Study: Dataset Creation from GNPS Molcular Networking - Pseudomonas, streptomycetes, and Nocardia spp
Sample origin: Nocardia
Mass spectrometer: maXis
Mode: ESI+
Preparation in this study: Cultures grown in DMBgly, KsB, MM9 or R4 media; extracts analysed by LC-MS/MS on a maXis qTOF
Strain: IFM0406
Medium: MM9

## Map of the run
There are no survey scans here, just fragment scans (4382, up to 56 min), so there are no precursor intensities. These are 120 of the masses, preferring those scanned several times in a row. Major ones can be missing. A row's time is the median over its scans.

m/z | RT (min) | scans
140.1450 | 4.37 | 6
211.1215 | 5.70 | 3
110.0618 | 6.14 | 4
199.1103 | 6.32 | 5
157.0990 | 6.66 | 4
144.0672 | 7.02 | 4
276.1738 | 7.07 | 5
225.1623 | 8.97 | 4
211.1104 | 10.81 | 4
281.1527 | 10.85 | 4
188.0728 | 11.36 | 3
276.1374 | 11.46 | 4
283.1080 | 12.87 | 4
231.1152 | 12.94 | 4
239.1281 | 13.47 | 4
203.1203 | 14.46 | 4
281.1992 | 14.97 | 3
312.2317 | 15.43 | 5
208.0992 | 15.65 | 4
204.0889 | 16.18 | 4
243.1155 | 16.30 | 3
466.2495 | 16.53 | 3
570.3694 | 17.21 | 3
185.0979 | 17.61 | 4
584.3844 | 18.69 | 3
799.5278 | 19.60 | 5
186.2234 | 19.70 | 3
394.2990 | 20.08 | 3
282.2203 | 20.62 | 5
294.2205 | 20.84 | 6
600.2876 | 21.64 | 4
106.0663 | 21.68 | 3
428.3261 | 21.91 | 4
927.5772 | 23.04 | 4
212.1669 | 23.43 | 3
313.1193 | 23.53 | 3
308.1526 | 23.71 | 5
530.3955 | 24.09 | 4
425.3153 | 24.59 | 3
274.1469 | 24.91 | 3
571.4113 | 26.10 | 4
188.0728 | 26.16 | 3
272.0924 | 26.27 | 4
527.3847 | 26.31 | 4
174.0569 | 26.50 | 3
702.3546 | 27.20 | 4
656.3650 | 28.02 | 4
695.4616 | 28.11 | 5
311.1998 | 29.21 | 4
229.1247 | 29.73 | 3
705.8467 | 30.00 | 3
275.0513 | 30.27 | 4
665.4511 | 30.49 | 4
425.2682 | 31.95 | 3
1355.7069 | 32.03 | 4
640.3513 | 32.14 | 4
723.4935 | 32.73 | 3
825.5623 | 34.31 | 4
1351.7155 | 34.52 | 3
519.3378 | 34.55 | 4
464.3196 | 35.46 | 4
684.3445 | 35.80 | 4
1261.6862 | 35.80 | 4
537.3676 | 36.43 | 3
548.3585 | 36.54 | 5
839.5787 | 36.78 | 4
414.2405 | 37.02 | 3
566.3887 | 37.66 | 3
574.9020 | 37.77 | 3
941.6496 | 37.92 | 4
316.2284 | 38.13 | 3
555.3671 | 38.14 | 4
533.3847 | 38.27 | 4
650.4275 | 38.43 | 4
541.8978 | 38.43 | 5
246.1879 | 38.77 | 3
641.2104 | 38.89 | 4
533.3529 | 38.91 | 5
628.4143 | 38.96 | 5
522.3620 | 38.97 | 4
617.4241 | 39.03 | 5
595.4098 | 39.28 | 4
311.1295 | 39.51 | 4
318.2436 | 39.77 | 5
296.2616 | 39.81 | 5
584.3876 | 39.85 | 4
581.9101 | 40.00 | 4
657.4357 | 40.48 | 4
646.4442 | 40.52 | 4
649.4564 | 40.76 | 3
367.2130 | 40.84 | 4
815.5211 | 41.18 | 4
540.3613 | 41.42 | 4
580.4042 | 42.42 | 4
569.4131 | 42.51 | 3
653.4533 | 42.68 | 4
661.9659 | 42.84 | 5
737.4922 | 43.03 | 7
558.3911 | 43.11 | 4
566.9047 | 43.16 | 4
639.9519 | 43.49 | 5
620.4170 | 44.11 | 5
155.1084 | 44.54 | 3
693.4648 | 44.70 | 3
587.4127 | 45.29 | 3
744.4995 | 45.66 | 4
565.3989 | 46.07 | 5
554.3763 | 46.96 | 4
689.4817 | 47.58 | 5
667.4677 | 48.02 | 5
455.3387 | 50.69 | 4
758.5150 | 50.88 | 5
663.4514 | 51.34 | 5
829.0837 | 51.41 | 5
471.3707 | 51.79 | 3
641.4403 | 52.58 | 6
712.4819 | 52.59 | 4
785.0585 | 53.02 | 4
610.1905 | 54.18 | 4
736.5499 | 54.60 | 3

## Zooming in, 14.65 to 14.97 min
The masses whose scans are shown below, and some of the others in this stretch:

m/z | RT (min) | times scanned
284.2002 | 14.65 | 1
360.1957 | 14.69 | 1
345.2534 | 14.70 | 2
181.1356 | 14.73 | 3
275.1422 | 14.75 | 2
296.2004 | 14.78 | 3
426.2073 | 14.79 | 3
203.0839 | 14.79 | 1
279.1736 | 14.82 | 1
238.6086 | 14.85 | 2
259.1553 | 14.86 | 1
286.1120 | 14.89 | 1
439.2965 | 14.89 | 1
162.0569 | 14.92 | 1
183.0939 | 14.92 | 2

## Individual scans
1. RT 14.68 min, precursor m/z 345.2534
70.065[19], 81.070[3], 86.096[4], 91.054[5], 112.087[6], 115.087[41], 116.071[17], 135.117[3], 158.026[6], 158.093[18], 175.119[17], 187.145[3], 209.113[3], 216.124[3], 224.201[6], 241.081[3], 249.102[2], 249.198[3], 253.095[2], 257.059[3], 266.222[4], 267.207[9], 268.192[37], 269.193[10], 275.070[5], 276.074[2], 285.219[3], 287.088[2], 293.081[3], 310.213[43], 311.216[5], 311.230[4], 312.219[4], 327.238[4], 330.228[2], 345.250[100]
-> The ion is C16H33N4O4+. (p = 1.00). Likely class: Carboxylic acids and derivatives.
Peak formulas, by exact mass: 345.250 C16H33N4O4+ (precursor) | 327.238 C16H31N4O3+ (loss of H2O) | 310.213 C16H28N3O3+ (loss of H2O + NH3) | 285.219 C15H29N2O3+ (loss of CH4N2O) | 268.192 C15H26NO3+ (loss of CH7N3O) | 267.207 C15H27N2O2+ (loss of CH6N2O2) | 266.222 C15H28N3O+ (loss of CH5NO3) | 224.201 C14H26NO+ | 216.124 C10H18NO4+ | 187.145 C9H19N2O2+ | 175.119 C6H15N4O2+ | 158.093 C6H12N3O2+ | 135.117 C10H15+ | 116.071 C5H10NO2+ | 115.087 C5H11N2O+ | 112.087 C5H10N3+ | 91.054 C7H7+ | 86.096 C5H12N+ | 81.070 C6H9+ | 70.065 C4H8N+

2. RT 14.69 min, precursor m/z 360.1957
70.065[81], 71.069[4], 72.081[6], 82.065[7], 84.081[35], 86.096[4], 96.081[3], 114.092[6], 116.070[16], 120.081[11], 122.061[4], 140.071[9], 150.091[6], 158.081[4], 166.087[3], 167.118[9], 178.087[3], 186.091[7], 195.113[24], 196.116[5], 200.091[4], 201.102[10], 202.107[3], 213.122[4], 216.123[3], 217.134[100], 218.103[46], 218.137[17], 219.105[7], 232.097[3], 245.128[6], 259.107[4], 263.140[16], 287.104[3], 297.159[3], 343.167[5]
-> Likely formula C19H25N3O4 ([M+H]+, ion C19H26N3O4+). (p = 0.84).
Peak formulas, by exact mass: 343.167 C19H23N2O4+ (loss of NH3) | 263.140 C14H19N2O3+ (loss of C5H7NO) | 245.128 C14H17N2O2+ | 217.134 C13H17N2O+ | 201.102 C12H13N2O+ | 200.091 C9H14NO4+ | 195.113 C10H15N2O2+ | 186.091 C12H12NO+ | 167.118 C9H15N2O+ | 150.091 C9H12NO+ | 140.071 C7H10NO2+ | 122.061 C7H8NO+ | 120.081 C8H10N+ | 116.070 C5H10NO2+ | 114.092 C6H12NO+ | 84.081 C5H10N+ | 82.065 C5H8N+ | 72.081 C4H10N+ | 70.065 C4H8N+
Possible structures for C19H25N3O4 [M+H]+ (probability): Phe-Pro-Pro, NC(Cc1ccccc1)C(=O)N1CCCC1C(=O)N1CCCC1C(=O)O: 38% | Pro-Phe-Pro, O=C(NC(Cc1ccccc1)C(=O)N1CCCC1C(=O)O)C1CCCN1: 14% | Pro-Pro-Phe, O=C(O)C(Cc1ccccc1)NC(=O)C1CCCN1C(=O)C1CCCN1: 4% | not listed: 44%

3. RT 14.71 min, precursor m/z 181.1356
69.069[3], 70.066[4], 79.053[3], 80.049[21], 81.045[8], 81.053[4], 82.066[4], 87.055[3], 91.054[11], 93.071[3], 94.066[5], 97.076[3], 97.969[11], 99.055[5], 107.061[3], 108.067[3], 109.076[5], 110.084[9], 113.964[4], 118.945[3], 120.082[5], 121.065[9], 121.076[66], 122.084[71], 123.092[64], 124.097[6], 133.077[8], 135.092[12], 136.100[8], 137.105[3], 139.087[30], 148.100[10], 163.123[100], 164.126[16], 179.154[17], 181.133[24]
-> The ion is C10H17N2O+. (p = 1.00).
Peak formulas, by exact mass: 181.133 C10H17N2O+ (precursor) | 163.123 C10H15N2+ (loss of H2O) | 139.087 C7H11N2O+ (loss of C3H6) | 135.092 C8H11N2+ (loss of C2H6O) | 133.077 C8H9N2+ | 123.092 C7H11N2+ (loss of C3H6O) | 122.084 C7H10N2+• | 121.076 C7H9N2+ (loss of C3H8O) | 121.065 C8H9O+ (loss of C2H8N2) | 120.082 C8H10N+ (loss of C2H7NO) | 109.076 C6H9N2+ (loss of C4H8O) | 99.055 C4H7N2O+ (loss of C6H10) | 94.066 C6H8N+ (loss of C4H9NO) | 91.054 C7H7+ (loss of C3H10N2O) | 82.066 C5H8N+ (loss of C5H9NO) | 81.045 C4H5N2+ | 80.049 C5H6N+

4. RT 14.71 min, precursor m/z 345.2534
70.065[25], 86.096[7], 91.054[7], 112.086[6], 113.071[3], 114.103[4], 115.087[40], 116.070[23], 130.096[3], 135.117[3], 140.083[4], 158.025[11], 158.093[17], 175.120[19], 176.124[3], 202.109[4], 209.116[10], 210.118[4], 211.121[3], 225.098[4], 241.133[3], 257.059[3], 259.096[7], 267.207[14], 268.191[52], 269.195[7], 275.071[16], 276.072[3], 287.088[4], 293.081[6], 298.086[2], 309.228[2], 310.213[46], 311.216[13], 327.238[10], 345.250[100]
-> Likely formula C16H32N4O4 ([M+H]+, ion C16H33N4O4+). (p = 0.98). Likely class: Carboxylic acids and derivatives.
Peak formulas, by exact mass: 345.250 C16H33N4O4+ (precursor) | 327.238 C16H31N4O3+ (loss of H2O) | 310.213 C16H28N3O3+ (loss of H2O + NH3) | 309.228 C16H29N4O2+ (loss of 2 H2O) | 268.191 C15H26NO3+ (loss of CH7N3O) | 267.207 C15H27N2O2+ (loss of CH6N2O2) | 175.120 C6H15N4O2+ | 158.093 C6H12N3O2+ | 135.117 C10H15+ | 116.070 C5H10NO2+ | 115.087 C5H11N2O+ | 114.103 C5H12N3+ | 113.071 C5H9N2O+ | 112.086 C5H10N3+ | 91.054 C7H7+ | 86.096 C5H12N+ | 70.065 C4H8N+

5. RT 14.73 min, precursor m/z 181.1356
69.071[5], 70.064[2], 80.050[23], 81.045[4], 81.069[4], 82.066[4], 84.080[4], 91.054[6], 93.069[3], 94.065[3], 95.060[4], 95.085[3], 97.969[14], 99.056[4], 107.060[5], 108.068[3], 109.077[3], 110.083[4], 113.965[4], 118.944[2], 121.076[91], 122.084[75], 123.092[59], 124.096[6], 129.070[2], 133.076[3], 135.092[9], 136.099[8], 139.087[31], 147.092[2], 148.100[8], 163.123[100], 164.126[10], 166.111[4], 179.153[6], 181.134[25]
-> Likely formula C10H16N2O ([M+H]+, ion C10H17N2O+). (p = 0.83).
Peak formulas, by exact mass: 181.134 C10H17N2O+ (precursor) | 163.123 C10H15N2+ (loss of H2O) | 139.087 C7H11N2O+ (loss of C3H6) | 135.092 C8H11N2+ (loss of C2H6O) | 123.092 C7H11N2+ (loss of C3H6O) | 122.084 C7H10N2+• | 121.076 C7H9N2+ (loss of C3H8O) | 107.060 C6H7N2+ (loss of C4H10O) | 95.060 C5H7N2+ (loss of C5H10O) | 91.054 C7H7+ (loss of C3H10N2O) | 81.069 C6H9+ | 81.045 C4H5N2+ | 80.050 C5H6N+ | 69.071 C5H9+

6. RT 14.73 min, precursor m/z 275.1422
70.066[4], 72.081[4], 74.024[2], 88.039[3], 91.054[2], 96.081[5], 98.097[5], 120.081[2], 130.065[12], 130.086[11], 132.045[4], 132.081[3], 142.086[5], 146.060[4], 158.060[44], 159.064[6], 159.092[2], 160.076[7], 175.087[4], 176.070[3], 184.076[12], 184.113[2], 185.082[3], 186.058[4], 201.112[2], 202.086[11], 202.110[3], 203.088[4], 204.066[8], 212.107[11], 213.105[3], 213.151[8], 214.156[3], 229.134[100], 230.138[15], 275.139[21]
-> Likely formula C15H18N2O3 ([M+H]+, ion C15H19N2O3+). (p = 0.83). Likely class: Carboxylic acids and derivatives.
Peak formulas, by exact mass: 275.139 C15H19N2O3+ (precursor) | 229.134 C14H17N2O+ (loss of CH2O2) | 212.107 C14H14NO+ (loss of CH5NO2) | 204.066 C11H10NO3+ (loss of C4H9N) | 202.086 C12H12NO2+ (loss of C3H7NO) | 184.076 C12H10NO+ (loss of C3H9NO2) | 175.087 C10H11N2O+ | 160.076 C10H10NO+ | 158.060 C10H8NO+ | 146.060 C9H8NO+ | 142.086 C7H12NO2+ | 132.045 C8H6NO+ | 130.086 C6H12NO2+ | 130.065 C9H8N+ | 98.097 C6H12N+ | 96.081 C6H10N+
Possible structures for C15H18N2O3 [M+H]+ (probability): CC(C)C1NC(C(=O)O)CC12C(=O)Nc1ccccc12 (in silico): 16% | not listed: 84%

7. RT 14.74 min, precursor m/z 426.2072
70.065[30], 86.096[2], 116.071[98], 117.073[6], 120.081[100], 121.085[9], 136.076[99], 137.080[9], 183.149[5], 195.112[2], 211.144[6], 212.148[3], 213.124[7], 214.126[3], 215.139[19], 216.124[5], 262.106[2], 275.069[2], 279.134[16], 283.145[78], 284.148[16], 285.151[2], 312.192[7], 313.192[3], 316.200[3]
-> Likely Phe-Tyr-Pro, NC(Cc1ccccc1)C(=O)NC(Cc1ccc(O)cc1)C(=O)N1CCCC1C(=O)O or a close isomer (C23H27N3O5, [M+H]+). (p = 0.74). Likely class: Carboxylic acids and derivatives.
Peak formulas, by exact mass: 283.145 C17H19N2O2+ | 279.134 C14H19N2O4+ | 216.124 C10H18NO4+ | 215.139 C10H19N2O3+ | 213.124 C10H17N2O3+ | 211.144 C11H19N2O2+ | 183.149 C10H19N2O+ | 136.076 C8H10NO+ | 120.081 C8H10N+ | 116.071 C5H10NO2+ | 70.065 C4H8N+

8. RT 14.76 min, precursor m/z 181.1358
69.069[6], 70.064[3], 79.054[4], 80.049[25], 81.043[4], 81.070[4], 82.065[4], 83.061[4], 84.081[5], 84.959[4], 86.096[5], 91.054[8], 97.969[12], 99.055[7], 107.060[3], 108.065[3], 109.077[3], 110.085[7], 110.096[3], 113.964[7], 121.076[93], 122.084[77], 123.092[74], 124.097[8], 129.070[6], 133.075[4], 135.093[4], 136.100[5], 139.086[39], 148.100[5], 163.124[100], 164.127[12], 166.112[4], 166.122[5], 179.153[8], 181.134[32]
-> Likely formula C10H16N2O ([M+H]+, ion C10H17N2O+). (p = 0.83).
Peak formulas, by exact mass: 181.134 C10H17N2O+ (precursor) | 163.124 C10H15N2+ (loss of H2O) | 139.086 C7H11N2O+ (loss of C3H6) | 135.093 C8H11N2+ (loss of C2H6O) | 123.092 C7H11N2+ (loss of C3H6O) | 122.084 C7H10N2+• | 121.076 C7H9N2+ (loss of C3H8O) | 99.055 C4H7N2O+ (loss of C6H10) | 91.054 C7H7+ (loss of C3H10N2O) | 86.096 C5H12N+ (loss of C5H5NO) | 84.081 C5H10N+ (loss of C5H7NO) | 82.065 C5H8N+ (loss of C5H9NO) | 80.049 C5H6N+ | 69.069 C5H9+

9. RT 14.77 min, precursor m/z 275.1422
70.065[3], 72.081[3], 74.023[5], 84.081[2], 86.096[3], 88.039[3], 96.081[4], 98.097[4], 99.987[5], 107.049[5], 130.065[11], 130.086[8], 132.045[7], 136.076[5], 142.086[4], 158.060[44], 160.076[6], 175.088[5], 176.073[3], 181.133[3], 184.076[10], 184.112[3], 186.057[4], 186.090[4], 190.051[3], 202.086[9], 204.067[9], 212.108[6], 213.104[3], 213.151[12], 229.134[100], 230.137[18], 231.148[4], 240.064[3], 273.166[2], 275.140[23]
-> Likely formula C15H18N2O3 ([M+H]+, ion C15H19N2O3+). (p = 0.82).
Peak formulas, by exact mass: 275.140 C15H19N2O3+ (precursor) | 231.148 C14H19N2O+ (loss of CO2) | 229.134 C14H17N2O+ (loss of CH2O2) | 212.108 C14H14NO+ (loss of CH5NO2) | 204.067 C11H10NO3+ (loss of C4H9N) | 202.086 C12H12NO2+ (loss of C3H7NO) | 184.076 C12H10NO+ (loss of C3H9NO2) | 175.088 C10H11N2O+ | 160.076 C10H10NO+ | 158.060 C10H8NO+ | 142.086 C7H12NO2+ | 136.076 C8H10NO+ | 132.045 C8H6NO+ | 130.086 C6H12NO2+ | 130.065 C9H8N+ | 107.049 C7H7O+ | 74.023 C2H4NO2+
Possible structures for C15H18N2O3 [M+H]+ (probability): CC(C)C1NC(C(=O)O)CC12C(=O)Nc1ccccc12 (in silico): 16% | not listed: 84%

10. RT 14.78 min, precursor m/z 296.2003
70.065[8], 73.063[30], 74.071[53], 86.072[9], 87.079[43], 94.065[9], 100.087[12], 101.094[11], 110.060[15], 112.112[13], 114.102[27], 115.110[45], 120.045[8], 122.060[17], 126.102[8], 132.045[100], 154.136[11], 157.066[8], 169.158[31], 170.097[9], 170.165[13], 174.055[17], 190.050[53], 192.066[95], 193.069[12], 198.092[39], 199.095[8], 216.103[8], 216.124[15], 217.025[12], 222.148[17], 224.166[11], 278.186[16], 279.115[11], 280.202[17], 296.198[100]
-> Tentative composition C15H26N3O3+. Another ion of the same compound would help confirm this. (p = 0.65).
Peak formulas, by exact mass: 296.198 C15H26N3O3+ (precursor) | 278.186 C15H24N3O2+ (loss of H2O) | 224.166 C13H22NO2+ (loss of C2H4N2O) | 222.148 C13H20NO2+ (loss of C2H6N2O) | 170.165 C9H20N3+ | 170.097 C12H12N+ | 157.066 C11H9O+ | 132.045 C8H6NO+ | 126.102 C6H12N3+ | 122.060 C7H8NO+ | 120.045 C7H6NO+ | 114.102 C5H12N3+ | 112.112 C7H14N+ | 110.060 C6H8NO+ | 100.087 C4H10N3+ | 94.065 C6H8N+ | 86.072 C3H8N3+ | 70.065 C4H8N+

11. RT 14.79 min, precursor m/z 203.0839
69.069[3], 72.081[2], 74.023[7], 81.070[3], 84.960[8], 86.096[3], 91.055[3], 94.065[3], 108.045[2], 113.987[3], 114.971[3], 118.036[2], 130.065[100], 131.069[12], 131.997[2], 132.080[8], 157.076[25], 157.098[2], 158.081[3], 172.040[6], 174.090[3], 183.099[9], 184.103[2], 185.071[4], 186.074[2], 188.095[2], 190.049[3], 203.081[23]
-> Likely formula C11H10N2O2 ([M+H]+, ion C11H11N2O2+). (p = 0.93).
Peak formulas, by exact mass: 203.081 C11H11N2O2+ (precursor) | 185.071 C11H9N2O+ (loss of H2O) | 172.040 C10H6NO2+ (loss of CH5N) | 157.076 C10H9N2+ (loss of CH2O2) | 132.080 C9H10N+ (loss of C2HNO2) | 130.065 C9H8N+ (loss of C2H3NO2) | 74.023 C2H4NO2+
Possible structures for C11H10N2O2 [M+H]+ (probability): Imino-tryptophan, N=C(Cc1c[nH]c2ccccc12)C(=O)O: 15% | not listed: 85%

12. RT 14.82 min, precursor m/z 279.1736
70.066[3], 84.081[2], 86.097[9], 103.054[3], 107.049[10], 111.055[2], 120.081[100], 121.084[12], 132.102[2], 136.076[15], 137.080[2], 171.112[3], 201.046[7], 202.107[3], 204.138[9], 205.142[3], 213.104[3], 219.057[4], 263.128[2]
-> Tentatively Phenylalanylisoleucine, CCC(C)C(NC(=O)C(N)Cc1ccccc1)C(=O)O or a related isomer (C15H22N2O3, [M+H]+). (p = 0.54).
Peak formulas, by exact mass: 204.138 C13H18NO+ (loss of C2H5NO2) | 136.076 C8H10NO+ | 120.081 C8H10N+ | 107.049 C7H7O+ | 86.097 C5H12N+
Possible structures for C15H22N2O3 [M+H]+ (probability): Phenylalanylisoleucine, CCC(C)C(NC(=O)C(N)Cc1ccccc1)C(=O)O: 15% | H-Phe-Leu-OH, CC(C)CC(NC(=O)C(N)Cc1ccccc1)C(=O)O: 11% | not listed: 74%

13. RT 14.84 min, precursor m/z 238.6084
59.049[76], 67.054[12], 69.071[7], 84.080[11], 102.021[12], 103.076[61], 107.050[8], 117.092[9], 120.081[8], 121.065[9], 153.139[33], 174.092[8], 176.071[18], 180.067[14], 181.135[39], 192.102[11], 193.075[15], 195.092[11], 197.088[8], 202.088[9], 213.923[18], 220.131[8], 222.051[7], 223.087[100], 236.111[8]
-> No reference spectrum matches. Formula: undetermined.

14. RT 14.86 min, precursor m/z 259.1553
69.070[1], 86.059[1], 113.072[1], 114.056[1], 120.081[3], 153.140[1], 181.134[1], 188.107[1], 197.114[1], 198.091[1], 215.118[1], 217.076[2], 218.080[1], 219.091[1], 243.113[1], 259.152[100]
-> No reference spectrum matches. Formula: undetermined. Fragments with one fitting formula: 120.081 C8H10N+, 113.072 C5H9N2O+, 86.059 C4H8NO+, 69.070 C5H9+.

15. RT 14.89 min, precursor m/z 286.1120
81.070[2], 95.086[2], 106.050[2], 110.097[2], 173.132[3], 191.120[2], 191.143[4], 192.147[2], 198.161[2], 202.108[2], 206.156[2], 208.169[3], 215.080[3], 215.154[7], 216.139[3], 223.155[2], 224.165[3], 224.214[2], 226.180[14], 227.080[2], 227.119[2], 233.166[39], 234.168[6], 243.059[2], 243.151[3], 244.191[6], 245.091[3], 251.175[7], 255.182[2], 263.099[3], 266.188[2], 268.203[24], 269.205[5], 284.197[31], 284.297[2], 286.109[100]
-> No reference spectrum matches. Formula: undetermined. Fragments with one fitting formula: 95.086 C7H11+.

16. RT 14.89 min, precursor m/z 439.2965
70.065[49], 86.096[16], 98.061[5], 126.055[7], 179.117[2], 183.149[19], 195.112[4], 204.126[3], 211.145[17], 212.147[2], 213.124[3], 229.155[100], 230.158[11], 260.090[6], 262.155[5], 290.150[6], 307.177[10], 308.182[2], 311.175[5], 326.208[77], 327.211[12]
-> Likely formula C22H38N4O5 ([M+H]+, ion C22H39N4O5+). (p = 0.96). Likely class: Polypeptides.
Peak formulas, by exact mass: 326.208 C16H28N3O4+ | 311.175 C19H23N2O2+ | 307.177 C15H23N4O3+ | 262.155 C14H20N3O2+ | 229.155 C11H21N2O3+ | 211.145 C11H19N2O2+ | 183.149 C10H19N2O+ | 126.055 C6H8NO2+ | 98.061 C5H8NO+ | 86.096 C5H12N+ | 70.065 C4H8N+
Possible structures for C22H38N4O5 [M+H]+ (probability): CC(C)CC(N)C(=O)N1CCCC1C(=O)N1CCCC1C(=O)NC(CC(C)C)C(=O)O: 4% | CCC(C)C(NC(=O)C1CCCN1C(=O)C1CCCN1C(=O)C(N)CC(C)C)C(=O)O (in silico): 4% | CCC(C)C(N)C(=O)N1CCCC1C(=O)N1CCCC1C(=O)NC(C(=O)O)C(C)CC (in silico): 3% | CCC(C)C(N)C(=O)N1CCCC1C(=O)N1CCCC1C(=O)NC(CC(C)C)C(=O)O (in silico): 3% | not listed: 86%

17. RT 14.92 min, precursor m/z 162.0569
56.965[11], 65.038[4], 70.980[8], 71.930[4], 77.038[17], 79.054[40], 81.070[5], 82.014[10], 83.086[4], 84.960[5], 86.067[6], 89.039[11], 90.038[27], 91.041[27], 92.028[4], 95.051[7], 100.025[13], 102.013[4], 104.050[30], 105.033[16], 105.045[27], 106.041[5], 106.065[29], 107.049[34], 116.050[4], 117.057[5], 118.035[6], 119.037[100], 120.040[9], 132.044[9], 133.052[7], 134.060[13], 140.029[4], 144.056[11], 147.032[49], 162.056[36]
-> The ion is C9H8NO2+. (p = 0.99).
Peak formulas, by exact mass: 162.056 C9H8NO2+ (precursor) | 147.032 C8H5NO2+• | 134.060 C8H8NO+ (loss of CO) | 132.044 C8H6NO+ (loss of CH2O) | 119.037 C7H5NO+• | 116.050 C8H6N+ (loss of CH2O2) | 107.049 C7H7O+ (loss of C2HNO) | 106.065 C7H8N+ (loss of C2O2) | 105.033 C7H5O+ (loss of C2H3NO) | 104.050 C7H6N+ (loss of C2H2O2) | 91.041 C6H5N+• | 89.039 C7H5+ (loss of C2H3NO2) | 79.054 C6H7+ (loss of C3HNO2) | 77.038 C6H5+ (loss of C3H3NO2) | 65.038 C5H5+ (loss of C4H3NO2)

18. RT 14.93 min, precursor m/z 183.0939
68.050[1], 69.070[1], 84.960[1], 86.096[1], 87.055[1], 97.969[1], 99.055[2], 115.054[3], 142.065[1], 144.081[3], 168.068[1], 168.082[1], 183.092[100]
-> Tentative composition C12H11N2+. The call may need more than this one scan. (p = 0.64).
Peak formulas, by exact mass: 183.092 C12H11N2+ (precursor) | 168.068 C11H8N2+• | 144.081 C10H10N+ (loss of C2HN) | 142.065 C10H8N+ (loss of C2H3N) | 115.054 C9H7+ (loss of C3H4N2) | 68.050 C4H6N+

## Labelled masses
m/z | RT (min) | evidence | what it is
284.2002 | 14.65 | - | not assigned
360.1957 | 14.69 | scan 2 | probably C19H25N3O4 [M+H]+
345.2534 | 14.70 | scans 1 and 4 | probably C16H32N4O4 [M+H]+
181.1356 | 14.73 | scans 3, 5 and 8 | probably C10H16N2O [M+H]+
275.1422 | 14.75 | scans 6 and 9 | probably C15H18N2O3 [M+H]+
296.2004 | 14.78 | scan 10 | tentatively C15H26N3O3+
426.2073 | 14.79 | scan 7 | likely Phe-Tyr-Pro or an isomer, C23H27N3O5 [M+H]+
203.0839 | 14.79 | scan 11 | probably C11H10N2O2 [M+H]+
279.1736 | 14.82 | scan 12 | tentatively Phenylalanylisoleucine or an isomer, C15H22N2O3 [M+H]+
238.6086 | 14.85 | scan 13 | not assigned
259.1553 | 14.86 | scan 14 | not assigned
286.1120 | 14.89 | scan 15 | not assigned
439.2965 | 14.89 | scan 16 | probably C22H38N4O5 [M+H]+
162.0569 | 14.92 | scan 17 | C9H8NO2+
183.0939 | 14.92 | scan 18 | tentatively C12H11N2+